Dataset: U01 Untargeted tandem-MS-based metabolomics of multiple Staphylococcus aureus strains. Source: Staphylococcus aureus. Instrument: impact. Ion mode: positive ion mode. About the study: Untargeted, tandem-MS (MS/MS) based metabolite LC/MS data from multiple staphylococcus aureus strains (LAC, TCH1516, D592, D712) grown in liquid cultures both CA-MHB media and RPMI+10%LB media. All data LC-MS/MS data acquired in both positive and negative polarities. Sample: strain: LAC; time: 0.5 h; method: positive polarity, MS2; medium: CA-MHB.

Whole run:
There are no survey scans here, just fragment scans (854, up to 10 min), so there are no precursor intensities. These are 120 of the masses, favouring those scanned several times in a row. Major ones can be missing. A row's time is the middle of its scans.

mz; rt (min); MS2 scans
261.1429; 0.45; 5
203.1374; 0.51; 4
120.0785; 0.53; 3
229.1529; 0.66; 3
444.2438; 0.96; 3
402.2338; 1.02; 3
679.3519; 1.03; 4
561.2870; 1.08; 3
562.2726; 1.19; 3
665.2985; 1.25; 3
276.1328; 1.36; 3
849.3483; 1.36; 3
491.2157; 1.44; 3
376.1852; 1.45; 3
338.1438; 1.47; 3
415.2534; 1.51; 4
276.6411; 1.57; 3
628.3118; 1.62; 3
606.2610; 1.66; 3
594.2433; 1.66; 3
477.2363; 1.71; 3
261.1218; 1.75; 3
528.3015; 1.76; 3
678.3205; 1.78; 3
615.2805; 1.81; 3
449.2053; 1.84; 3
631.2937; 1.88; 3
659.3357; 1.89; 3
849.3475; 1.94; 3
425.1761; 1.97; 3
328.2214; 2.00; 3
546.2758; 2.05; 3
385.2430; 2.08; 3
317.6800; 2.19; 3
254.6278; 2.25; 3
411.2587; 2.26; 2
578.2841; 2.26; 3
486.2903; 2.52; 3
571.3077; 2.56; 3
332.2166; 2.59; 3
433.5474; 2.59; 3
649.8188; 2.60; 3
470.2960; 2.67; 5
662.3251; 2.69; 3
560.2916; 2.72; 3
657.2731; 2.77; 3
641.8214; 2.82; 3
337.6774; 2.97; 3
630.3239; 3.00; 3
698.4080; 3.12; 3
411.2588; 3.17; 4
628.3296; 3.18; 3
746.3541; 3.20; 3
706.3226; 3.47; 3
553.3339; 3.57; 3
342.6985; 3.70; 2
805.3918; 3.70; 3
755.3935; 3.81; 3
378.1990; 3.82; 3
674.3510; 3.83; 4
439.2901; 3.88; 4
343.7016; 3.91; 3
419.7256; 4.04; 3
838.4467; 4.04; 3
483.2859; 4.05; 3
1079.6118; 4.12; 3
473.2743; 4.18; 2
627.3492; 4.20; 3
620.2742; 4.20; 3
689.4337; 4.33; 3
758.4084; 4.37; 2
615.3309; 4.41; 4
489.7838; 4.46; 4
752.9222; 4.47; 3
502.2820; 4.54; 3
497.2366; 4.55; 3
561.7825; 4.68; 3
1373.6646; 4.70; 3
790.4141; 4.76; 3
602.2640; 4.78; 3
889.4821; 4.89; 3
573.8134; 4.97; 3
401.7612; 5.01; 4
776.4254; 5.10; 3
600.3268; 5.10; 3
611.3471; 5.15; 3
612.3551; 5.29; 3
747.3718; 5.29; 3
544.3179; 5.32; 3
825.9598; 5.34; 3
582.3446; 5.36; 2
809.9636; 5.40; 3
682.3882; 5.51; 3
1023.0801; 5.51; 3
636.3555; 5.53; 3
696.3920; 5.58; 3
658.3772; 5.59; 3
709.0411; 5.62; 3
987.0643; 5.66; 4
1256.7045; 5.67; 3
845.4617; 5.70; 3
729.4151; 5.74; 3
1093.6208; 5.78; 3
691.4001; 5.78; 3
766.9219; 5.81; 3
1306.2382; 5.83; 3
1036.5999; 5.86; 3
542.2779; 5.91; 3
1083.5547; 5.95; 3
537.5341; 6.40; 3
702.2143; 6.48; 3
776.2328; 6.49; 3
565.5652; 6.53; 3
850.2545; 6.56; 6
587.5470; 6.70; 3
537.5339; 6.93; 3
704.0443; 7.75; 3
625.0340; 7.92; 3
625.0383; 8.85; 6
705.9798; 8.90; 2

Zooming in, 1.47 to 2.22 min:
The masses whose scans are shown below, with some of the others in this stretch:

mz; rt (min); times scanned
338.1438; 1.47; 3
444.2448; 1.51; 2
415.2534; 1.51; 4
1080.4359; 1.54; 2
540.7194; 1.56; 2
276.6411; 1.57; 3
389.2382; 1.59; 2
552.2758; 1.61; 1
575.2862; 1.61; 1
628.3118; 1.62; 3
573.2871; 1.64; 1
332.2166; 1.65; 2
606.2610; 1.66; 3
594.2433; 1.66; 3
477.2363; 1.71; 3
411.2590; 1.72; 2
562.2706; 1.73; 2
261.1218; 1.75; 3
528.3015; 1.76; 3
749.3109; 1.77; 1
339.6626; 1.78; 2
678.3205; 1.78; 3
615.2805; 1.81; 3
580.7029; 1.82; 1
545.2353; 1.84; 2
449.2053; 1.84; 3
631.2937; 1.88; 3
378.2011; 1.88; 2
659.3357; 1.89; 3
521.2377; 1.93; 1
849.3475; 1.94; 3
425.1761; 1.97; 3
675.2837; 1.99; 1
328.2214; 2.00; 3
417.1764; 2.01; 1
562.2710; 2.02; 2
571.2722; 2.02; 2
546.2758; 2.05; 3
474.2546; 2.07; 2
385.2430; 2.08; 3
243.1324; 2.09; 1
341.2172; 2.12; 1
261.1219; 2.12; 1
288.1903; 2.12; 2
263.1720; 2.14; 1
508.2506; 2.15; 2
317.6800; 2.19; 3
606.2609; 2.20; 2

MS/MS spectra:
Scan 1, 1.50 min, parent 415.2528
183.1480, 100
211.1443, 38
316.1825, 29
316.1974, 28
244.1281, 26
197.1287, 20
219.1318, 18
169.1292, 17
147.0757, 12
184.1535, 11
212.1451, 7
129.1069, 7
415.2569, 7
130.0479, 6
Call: Ion C19H35N4O6+, likely [M+H]+ of C19H34N4O6; structure open. Likely class: Polypeptides.
Fragment ions: 147.0757 C5H11N2O3+; 183.1480 C10H19N2O+; 197.1287 C10H17N2O2+; 211.1443 C11H19N2O2+; 219.1318 C9H19N2O4+ (loss of C10H16N2O2); 244.1281 C10H18N3O4+ (loss of C9H17NO2); 316.1825 C14H26N3O5+ (loss of C5H9NO); 415.2569 C19H35N4O6+ precursor

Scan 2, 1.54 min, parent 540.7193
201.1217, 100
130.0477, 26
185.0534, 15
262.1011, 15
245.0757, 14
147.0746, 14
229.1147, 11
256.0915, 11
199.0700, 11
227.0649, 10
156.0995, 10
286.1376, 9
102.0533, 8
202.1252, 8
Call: Small ions: 147.0746 C5H11N2O3+, 102.0533 C4H8NO2+.

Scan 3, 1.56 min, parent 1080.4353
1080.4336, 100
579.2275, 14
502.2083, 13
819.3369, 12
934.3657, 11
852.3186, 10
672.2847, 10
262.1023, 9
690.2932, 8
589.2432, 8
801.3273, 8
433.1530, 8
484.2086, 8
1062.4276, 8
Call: Losses from the precursor: H2O to 1062.4276.

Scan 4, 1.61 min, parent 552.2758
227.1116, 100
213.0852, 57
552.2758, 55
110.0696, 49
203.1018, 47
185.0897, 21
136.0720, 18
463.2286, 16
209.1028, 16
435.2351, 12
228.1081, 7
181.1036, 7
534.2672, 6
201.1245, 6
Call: Ion C24H38N7O8+, likely [M+H]+ of C24H37N7O8; structure open.
Fragment ions: 110.0696 C5H8N3+; 209.1028 C9H13N4O2+; 213.0852 C9H13N2O4+; 435.2351 C20H31N6O5+ (loss of C4H7NO3); 463.2286 C21H31N6O6+ (loss of C3H7NO2); 534.2672 C24H36N7O7+ (loss of H2O); 552.2758 C24H38N7O8+ precursor

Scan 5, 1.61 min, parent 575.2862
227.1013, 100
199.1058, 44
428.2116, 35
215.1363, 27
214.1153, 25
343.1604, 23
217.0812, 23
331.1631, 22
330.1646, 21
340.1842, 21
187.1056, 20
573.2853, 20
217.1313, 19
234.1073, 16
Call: Tentatively NC(=O)CCC(NC(=O)C1CCCN1C(=O)C1CCCN1C(=O)C(N)Cc1ccccc1)C(=O)NC(CO)C(=O)O or a related isomer (C27H38N6O8, [M+H]+). A better scan would help confirm this.
Fragment ions: 199.1058 C9H15N2O3+; 217.1313 C13H17N2O+; 234.1073 C8H16N3O5+; 330.1646 C14H24N3O6+; 331.1631 C18H23N2O4+; 340.1842 C16H26N3O5+; 343.1604 C14H23N4O6+; 428.2116 C18H30N5O7+ (loss of C9H9NO)

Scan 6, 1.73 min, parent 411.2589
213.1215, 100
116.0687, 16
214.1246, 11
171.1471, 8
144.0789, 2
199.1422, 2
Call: [M+H]+ of C20H34N4O5; probably CC(C)C(N)C(=O)NC(C(=O)N1CCCC1C(=O)N1CCCC1C(=O)O)C(C)C or a near isomer. Likely class: Polypeptides.
Fragment ions: 171.1471 C9H19N2O+; 213.1215 C10H17N2O3+ (loss of C10H18N2O2)

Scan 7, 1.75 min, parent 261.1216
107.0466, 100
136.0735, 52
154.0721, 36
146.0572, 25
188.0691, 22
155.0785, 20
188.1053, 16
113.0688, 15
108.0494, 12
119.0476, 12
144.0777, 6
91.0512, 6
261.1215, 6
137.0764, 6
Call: The ion is C14H17N2O3+. A better scan would help confirm this. Some main peaks are unassigned, so the spectrum may be mixed.

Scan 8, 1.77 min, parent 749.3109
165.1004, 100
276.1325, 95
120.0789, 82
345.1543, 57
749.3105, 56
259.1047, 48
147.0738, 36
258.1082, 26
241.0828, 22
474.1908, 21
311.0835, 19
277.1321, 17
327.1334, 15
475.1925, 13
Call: Tentative composition C32H45N8O13+.
Candidates for C32H44N8O13 [M+H]+, with the chance of each: C=C(NC(=O)C(CCC(N)=O)NC(=O)C(N)Cc1ccccc1)C(=O)NC(CCC(=O)O)C(=O)NC(CCC(=O)O)C(=O)NC(CCC(N)=O)C(=O)O (in silico), p=0.12; other, p=0.88
Fragment ions: 120.0789 C8H10N+; 165.1004 C9H13N2O+; 276.1325 C14H18N3O3+; 277.1321 C18H17N2O+; 749.3105 C32H45N8O13+ precursor

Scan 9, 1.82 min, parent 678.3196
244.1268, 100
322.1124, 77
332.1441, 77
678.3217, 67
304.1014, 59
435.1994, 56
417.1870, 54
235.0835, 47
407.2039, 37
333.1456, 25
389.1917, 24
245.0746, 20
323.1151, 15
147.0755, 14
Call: Tentative composition C29H44N9O10+.
Fragment ions: 147.0755 C5H11N2O3+; 678.3217 C29H44N9O10+ precursor

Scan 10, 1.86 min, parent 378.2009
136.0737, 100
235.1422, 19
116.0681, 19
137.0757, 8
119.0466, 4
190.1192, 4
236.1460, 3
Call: [M+H]+ of C19H27N3O5; probably Tyr-Val-Pro, CC(C)C(NC(=O)C(N)Cc1ccc(O)cc1)C(=O)N1CCCC1C(=O)O or a near isomer. Likely class: Carboxylic acids and derivatives.
Fragment ions: 136.0737 C8H10NO+; 235.1422 C13H19N2O2+ (loss of C6H9NO3)

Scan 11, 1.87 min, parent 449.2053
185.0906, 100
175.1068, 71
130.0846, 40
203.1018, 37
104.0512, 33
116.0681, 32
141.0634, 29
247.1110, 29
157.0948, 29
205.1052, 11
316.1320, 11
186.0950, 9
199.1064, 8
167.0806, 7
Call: Tentatively CSCCC(NC(=O)C(NC(=O)C(N)C(C)O)C(C)O)C(=O)N1CCCC1C(=O)O or a related isomer (C18H32N4O7S, [M+H]+).
Fragment ions: 104.0512 C4H10NS+; 130.0846 C6H12NO2+; 167.0806 C8H11N2O2+; 175.1068 C7H15N2O3+; 185.0906 C8H13N2O3+; 199.1064 C9H15N2O3+; 203.1018 C8H15N2O4+; 247.1110 C10H19N2O3S+; 316.1320 C13H22N3O4S+ (loss of C5H11NO3)

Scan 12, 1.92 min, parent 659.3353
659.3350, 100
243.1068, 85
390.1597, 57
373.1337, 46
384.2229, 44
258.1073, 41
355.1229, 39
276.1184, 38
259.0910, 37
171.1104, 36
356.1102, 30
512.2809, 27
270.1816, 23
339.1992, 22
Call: Ion C27H47N8O11+, likely [M+H]+ of C27H46N8O11; structure open.
Candidates for C27H46N8O11 [M+H]+, with the chance of each: CCC(C)C(N)C(=O)NCC(=O)NC(C(=O)NC(CC(N)=O)C(=O)NC(CCC(N)=O)C(=O)NC(CCC(=O)O)C(=O)O)C(C)C (in silico), p=0.16; other, p=0.84
Fragment ions: 373.1337 C14H21N4O8+; 390.1597 C14H24N5O8+; 659.3350 C27H47N8O11+ precursor

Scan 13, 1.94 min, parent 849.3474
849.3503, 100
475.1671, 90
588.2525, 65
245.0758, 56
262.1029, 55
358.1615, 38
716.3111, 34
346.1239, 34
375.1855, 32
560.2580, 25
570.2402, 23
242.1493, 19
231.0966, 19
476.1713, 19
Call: Tentative composition C33H53N8O18+.
Fragment ions: 242.1493 C11H20N3O3+; 849.3503 C33H53N8O18+ precursor

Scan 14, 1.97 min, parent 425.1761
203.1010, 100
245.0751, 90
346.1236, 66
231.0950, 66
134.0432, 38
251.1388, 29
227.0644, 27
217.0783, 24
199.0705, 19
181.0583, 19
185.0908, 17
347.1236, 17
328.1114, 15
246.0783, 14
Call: Unknown.

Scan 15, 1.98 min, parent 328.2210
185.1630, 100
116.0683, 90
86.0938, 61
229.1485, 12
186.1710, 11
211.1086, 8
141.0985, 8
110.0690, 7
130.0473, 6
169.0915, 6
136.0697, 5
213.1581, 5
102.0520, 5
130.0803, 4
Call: The ion is C16H30N3O4+. A better scan would help confirm this. Some main peaks are unassigned, so the spectrum may be mixed.

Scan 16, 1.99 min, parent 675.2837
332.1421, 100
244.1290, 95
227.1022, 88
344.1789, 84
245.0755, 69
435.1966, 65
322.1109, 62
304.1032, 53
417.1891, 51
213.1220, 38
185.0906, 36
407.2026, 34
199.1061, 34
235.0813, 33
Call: Ion C27H43N6O14+, likely [M+H]+ of C27H42N6O14; structure open. Likely class: Polypeptides.
Fragment ions: 185.0906 C8H13N2O3+; 199.1061 C9H15N2O3+; 213.1220 C10H17N2O3+; 244.1290 C10H18N3O4+

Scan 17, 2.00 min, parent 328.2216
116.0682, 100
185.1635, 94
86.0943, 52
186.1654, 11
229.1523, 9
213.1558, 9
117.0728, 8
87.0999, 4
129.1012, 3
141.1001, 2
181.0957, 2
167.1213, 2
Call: The ion is C16H30N3O4+. A better scan would help confirm this. Some main peaks are unassigned, so the spectrum may be mixed.

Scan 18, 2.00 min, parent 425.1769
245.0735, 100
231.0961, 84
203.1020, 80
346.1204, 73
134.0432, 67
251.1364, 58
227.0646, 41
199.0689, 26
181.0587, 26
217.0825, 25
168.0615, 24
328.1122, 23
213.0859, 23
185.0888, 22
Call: Not annotated.

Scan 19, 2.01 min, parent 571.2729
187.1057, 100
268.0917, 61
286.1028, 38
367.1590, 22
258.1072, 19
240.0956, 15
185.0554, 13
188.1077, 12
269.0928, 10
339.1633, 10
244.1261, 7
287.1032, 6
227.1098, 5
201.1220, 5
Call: Ion C24H39N6O10+, likely [M+H]+ of C24H38N6O10; structure open.
Fragment ions: 201.1220 C9H17N2O3+; 240.0956 C10H14N3O4+; 258.1072 C10H16N3O5+; 268.0917 C11H14N3O5+; 286.1028 C11H16N3O6+

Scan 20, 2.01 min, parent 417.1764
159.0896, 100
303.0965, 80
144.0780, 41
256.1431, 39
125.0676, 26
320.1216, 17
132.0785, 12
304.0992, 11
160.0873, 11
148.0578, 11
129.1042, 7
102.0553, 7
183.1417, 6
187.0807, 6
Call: [M+H]+ of C20H24N4O6; probably O=C(O)CC(NC(=O)C(Cc1c[nH]c2ccccc12)NC(=O)C1CCCN1)C(=O)O or a near isomer.
Fragment ions: 102.0553 C4H8NO2+; 159.0896 C10H11N2+; 187.0807 C6H11N4O3+; 256.1431 C15H18N3O+ (loss of C5H7NO5); 303.0965 C15H15N2O5+ (loss of C5H10N2O); 320.1216 C15H18N3O5+ (loss of C5H7NO)

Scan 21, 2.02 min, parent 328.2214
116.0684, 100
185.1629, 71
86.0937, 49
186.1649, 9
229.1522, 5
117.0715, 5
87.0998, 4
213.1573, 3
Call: Tentative composition C16H30N3O4+. A better scan would help confirm this. Some main peaks are unassigned, so the spectrum may be mixed.

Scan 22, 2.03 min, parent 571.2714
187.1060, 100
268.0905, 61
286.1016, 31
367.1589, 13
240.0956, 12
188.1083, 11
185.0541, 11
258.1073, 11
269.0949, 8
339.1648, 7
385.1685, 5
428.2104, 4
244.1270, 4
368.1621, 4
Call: Ion C24H39N6O10+, likely [M+H]+ of C24H38N6O10; structure open.
Fragment ions: 185.0541 C7H9N2O4+; 187.1060 C8H15N2O3+; 240.0956 C10H14N3O4+; 258.1073 C10H16N3O5+; 268.0905 C11H14N3O5+; 286.1016 C11H16N3O6+

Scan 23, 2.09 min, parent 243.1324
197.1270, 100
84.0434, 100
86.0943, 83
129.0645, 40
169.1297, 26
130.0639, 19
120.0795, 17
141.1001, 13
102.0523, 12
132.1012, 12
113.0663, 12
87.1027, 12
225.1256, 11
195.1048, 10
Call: Ion C11H19N2O4+, likely [M+H]+ of C11H18N2O4; structure open. A better scan would help confirm this.
Fragment ions: 84.0434 C4H6NO+ (loss of C7H13NO3); 120.0795 C8H10N+ (loss of C3H9NO4); 129.0645 C5H9N2O2+ (loss of C6H10O2); 130.0639 C9H8N+; 132.1012 C6H14NO2+ (loss of C5H5NO2); 197.1270 C10H17N2O2+ (loss of CH2O2)

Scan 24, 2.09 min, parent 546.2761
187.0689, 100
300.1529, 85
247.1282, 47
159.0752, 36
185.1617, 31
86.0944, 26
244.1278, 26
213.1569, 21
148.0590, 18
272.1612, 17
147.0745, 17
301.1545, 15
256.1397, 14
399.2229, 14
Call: Ion C23H40N5O10+, likely [M+H]+ of C23H39N5O10; structure open. A better scan would help confirm this.
Fragment ions: 148.0590 C5H10NO4+; 159.0752 C6H11N2O3+; 244.1278 C10H18N3O4+; 247.1282 C10H19N2O5+; 300.1529 C13H22N3O5+

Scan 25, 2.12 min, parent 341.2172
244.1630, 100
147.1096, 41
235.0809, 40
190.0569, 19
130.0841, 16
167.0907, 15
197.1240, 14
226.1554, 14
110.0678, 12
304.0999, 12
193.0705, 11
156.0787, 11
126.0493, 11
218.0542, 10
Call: Ion C16H29N4O4+, likely [M+H]+ of C16H28N4O4; structure open. A better scan would help confirm this.
Candidates for C16H28N4O4 [M+H]+, with the chance of each: prolylprolyllysine, NCCCCC(NC(=O)C1CCCN1C(=O)C1CCCN1)C(=O)O, p=0.14; other, p=0.86
Fragment ions: 156.0787 C11H10N+; 167.0907 C7H11N4O+ (loss of C9H18O3); 197.1240 C5H17N4O4+ (loss of C11H12); 244.1630 C11H22N3O3+ (loss of C5H7NO)

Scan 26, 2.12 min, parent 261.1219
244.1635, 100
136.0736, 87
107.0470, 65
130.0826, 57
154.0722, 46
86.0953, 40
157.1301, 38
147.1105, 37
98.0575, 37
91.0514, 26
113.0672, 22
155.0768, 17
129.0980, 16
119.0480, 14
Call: Tentative composition C14H17N2O3+. Some main peaks are unassigned, so the spectrum may be mixed.

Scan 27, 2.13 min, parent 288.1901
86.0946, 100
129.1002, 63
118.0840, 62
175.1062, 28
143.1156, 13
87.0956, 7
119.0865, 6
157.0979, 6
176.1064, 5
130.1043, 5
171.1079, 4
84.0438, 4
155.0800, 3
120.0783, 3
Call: Tentatively Ile-Gly-Val, CCC(C)C(N)C(=O)NCC(=O)NC(C(=O)O)C(C)C or a related isomer (C13H25N3O4, [M+H]+). Likely class: Polypeptides.
Fragment ions: 84.0438 C4H6NO+; 86.0946 C5H12N+; 129.1002 C6H13N2O+ (loss of C7H13NO3); 175.1062 C7H15N2O3+ (loss of C6H11NO); 176.1064 C11H14NO+

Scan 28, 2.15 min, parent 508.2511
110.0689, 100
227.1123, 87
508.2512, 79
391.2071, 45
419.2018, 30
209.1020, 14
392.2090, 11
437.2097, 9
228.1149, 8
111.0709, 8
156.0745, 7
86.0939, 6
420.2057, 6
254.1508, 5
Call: Ion C22H34N7O7+, likely [M+H]+ of C22H33N7O7; structure open. Likely class: Polypeptides.
Candidates for C22H33N7O7 [M+H]+, with the chance of each: CCC(C)C(NC(=O)CNC(=O)C1CCC(=O)N1)C(=O)NC(Cc1cnc[nH]1)C(=O)NC(C)C(=O)O (in silico), p=0.21; other, p=0.79
Fragment ions: 391.2071 C18H27N6O4+ (loss of C4H7NO3); 419.2018 C19H27N6O5+ (loss of C3H7NO2); 437.2097 C19H29N6O6+ (loss of C3H5NO); 508.2512 C22H34N7O7+ precursor

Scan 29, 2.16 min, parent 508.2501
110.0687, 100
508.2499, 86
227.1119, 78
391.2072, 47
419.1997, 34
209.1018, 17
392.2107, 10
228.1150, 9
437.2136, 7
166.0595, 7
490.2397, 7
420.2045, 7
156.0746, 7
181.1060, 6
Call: Ion C22H34N7O7+, likely [M+H]+ of C22H33N7O7; structure open. Likely class: Polypeptides.
Candidates for C22H33N7O7 [M+H]+, with the chance of each: CCC(C)C(NC(=O)CNC(=O)C1CCC(=O)N1)C(=O)NC(Cc1cnc[nH]1)C(=O)NC(C)C(=O)O (in silico), p=0.21; other, p=0.79
Fragment ions: 166.0595 C7H8N3O2+; 391.2072 C18H27N6O4+ (loss of C4H7NO3); 419.1997 C19H27N6O5+ (loss of C3H7NO2); 437.2136 C19H29N6O6+ (loss of C3H5NO); 490.2397 C22H32N7O6+ (loss of H2O); 508.2499 C22H34N7O7+ precursor

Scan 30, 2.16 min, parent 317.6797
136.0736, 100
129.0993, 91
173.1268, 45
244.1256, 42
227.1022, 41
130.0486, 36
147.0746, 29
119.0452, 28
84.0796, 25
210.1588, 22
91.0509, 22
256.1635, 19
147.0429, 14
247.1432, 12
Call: Small ions: 84.0796 C5H10N+.

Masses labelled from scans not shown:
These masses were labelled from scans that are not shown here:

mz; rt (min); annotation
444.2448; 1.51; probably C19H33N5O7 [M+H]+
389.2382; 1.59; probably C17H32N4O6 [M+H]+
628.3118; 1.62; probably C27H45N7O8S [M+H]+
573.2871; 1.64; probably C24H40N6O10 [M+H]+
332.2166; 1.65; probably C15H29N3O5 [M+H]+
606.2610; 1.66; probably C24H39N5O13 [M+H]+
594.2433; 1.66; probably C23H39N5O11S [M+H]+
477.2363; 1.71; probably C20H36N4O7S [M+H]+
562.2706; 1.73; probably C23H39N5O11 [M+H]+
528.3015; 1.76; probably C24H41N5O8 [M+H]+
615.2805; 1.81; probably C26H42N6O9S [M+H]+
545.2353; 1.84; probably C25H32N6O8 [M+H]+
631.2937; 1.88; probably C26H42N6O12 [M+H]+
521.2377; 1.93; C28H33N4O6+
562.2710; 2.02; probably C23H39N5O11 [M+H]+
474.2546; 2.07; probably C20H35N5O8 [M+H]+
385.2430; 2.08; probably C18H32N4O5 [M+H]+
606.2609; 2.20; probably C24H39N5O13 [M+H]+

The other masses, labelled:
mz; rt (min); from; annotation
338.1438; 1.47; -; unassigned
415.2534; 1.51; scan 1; probably C19H34N4O6 [M+H]+
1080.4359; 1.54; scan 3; unassigned
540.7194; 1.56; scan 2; unassigned
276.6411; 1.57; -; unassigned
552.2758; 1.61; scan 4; probably C24H37N7O8 [M+H]+
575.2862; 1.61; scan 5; tentatively NC(=O)CCC(NC(=O)C1CCCN1C(=O)C1CCCN1C(=O)C(N)Cc1ccccc1)C(=O)NC(CO)C(=O)O or an isomer, C27H38N6O8 [M+H]+
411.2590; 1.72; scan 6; likely CC(C)C(N)C(=O)NC(C(=O)N1CCCC1C(=O)N1CCCC1C(=O)O)C(C)C or an isomer, C20H34N4O5 [M+H]+
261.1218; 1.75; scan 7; probably C14H17N2O3+ (the spectrum may be mixed)
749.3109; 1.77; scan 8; tentatively C32H45N8O13+
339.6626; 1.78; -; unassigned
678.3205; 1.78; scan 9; tentatively C29H44N9O10+
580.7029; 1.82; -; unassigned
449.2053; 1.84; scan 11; tentatively CSCCC(NC(=O)C(NC(=O)C(N)C(C)O)C(C)O)C(=O)N1CCCC1C(=O)O or an isomer, C18H32N4O7S [M+H]+
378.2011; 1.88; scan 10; likely Tyr-Val-Pro or an isomer, C19H27N3O5 [M+H]+
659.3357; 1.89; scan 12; probably C27H46N8O11 [M+H]+
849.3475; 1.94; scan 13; tentatively C33H53N8O18+
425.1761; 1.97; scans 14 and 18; unassigned
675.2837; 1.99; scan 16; probably C27H42N6O14 [M+H]+
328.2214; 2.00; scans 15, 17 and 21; probably C16H30N3O4+ (the spectrum may be mixed)
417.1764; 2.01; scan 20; likely O=C(O)CC(NC(=O)C(Cc1c[nH]c2ccccc12)NC(=O)C1CCCN1)C(=O)O or an isomer, C20H24N4O6 [M+H]+
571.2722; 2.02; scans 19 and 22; probably C24H38N6O10 [M+H]+
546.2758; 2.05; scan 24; probably C23H39N5O10 [M+H]+
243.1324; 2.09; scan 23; probably C11H18N2O4 [M+H]+
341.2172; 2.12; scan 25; probably C16H28N4O4 [M+H]+
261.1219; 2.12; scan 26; tentatively C14H17N2O3+ (the spectrum may be mixed)
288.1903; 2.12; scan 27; tentatively Ile-Gly-Val or an isomer, C13H25N3O4 [M+H]+
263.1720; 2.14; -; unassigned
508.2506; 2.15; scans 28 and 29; probably C22H33N7O7 [M+H]+
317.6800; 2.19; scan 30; unassigned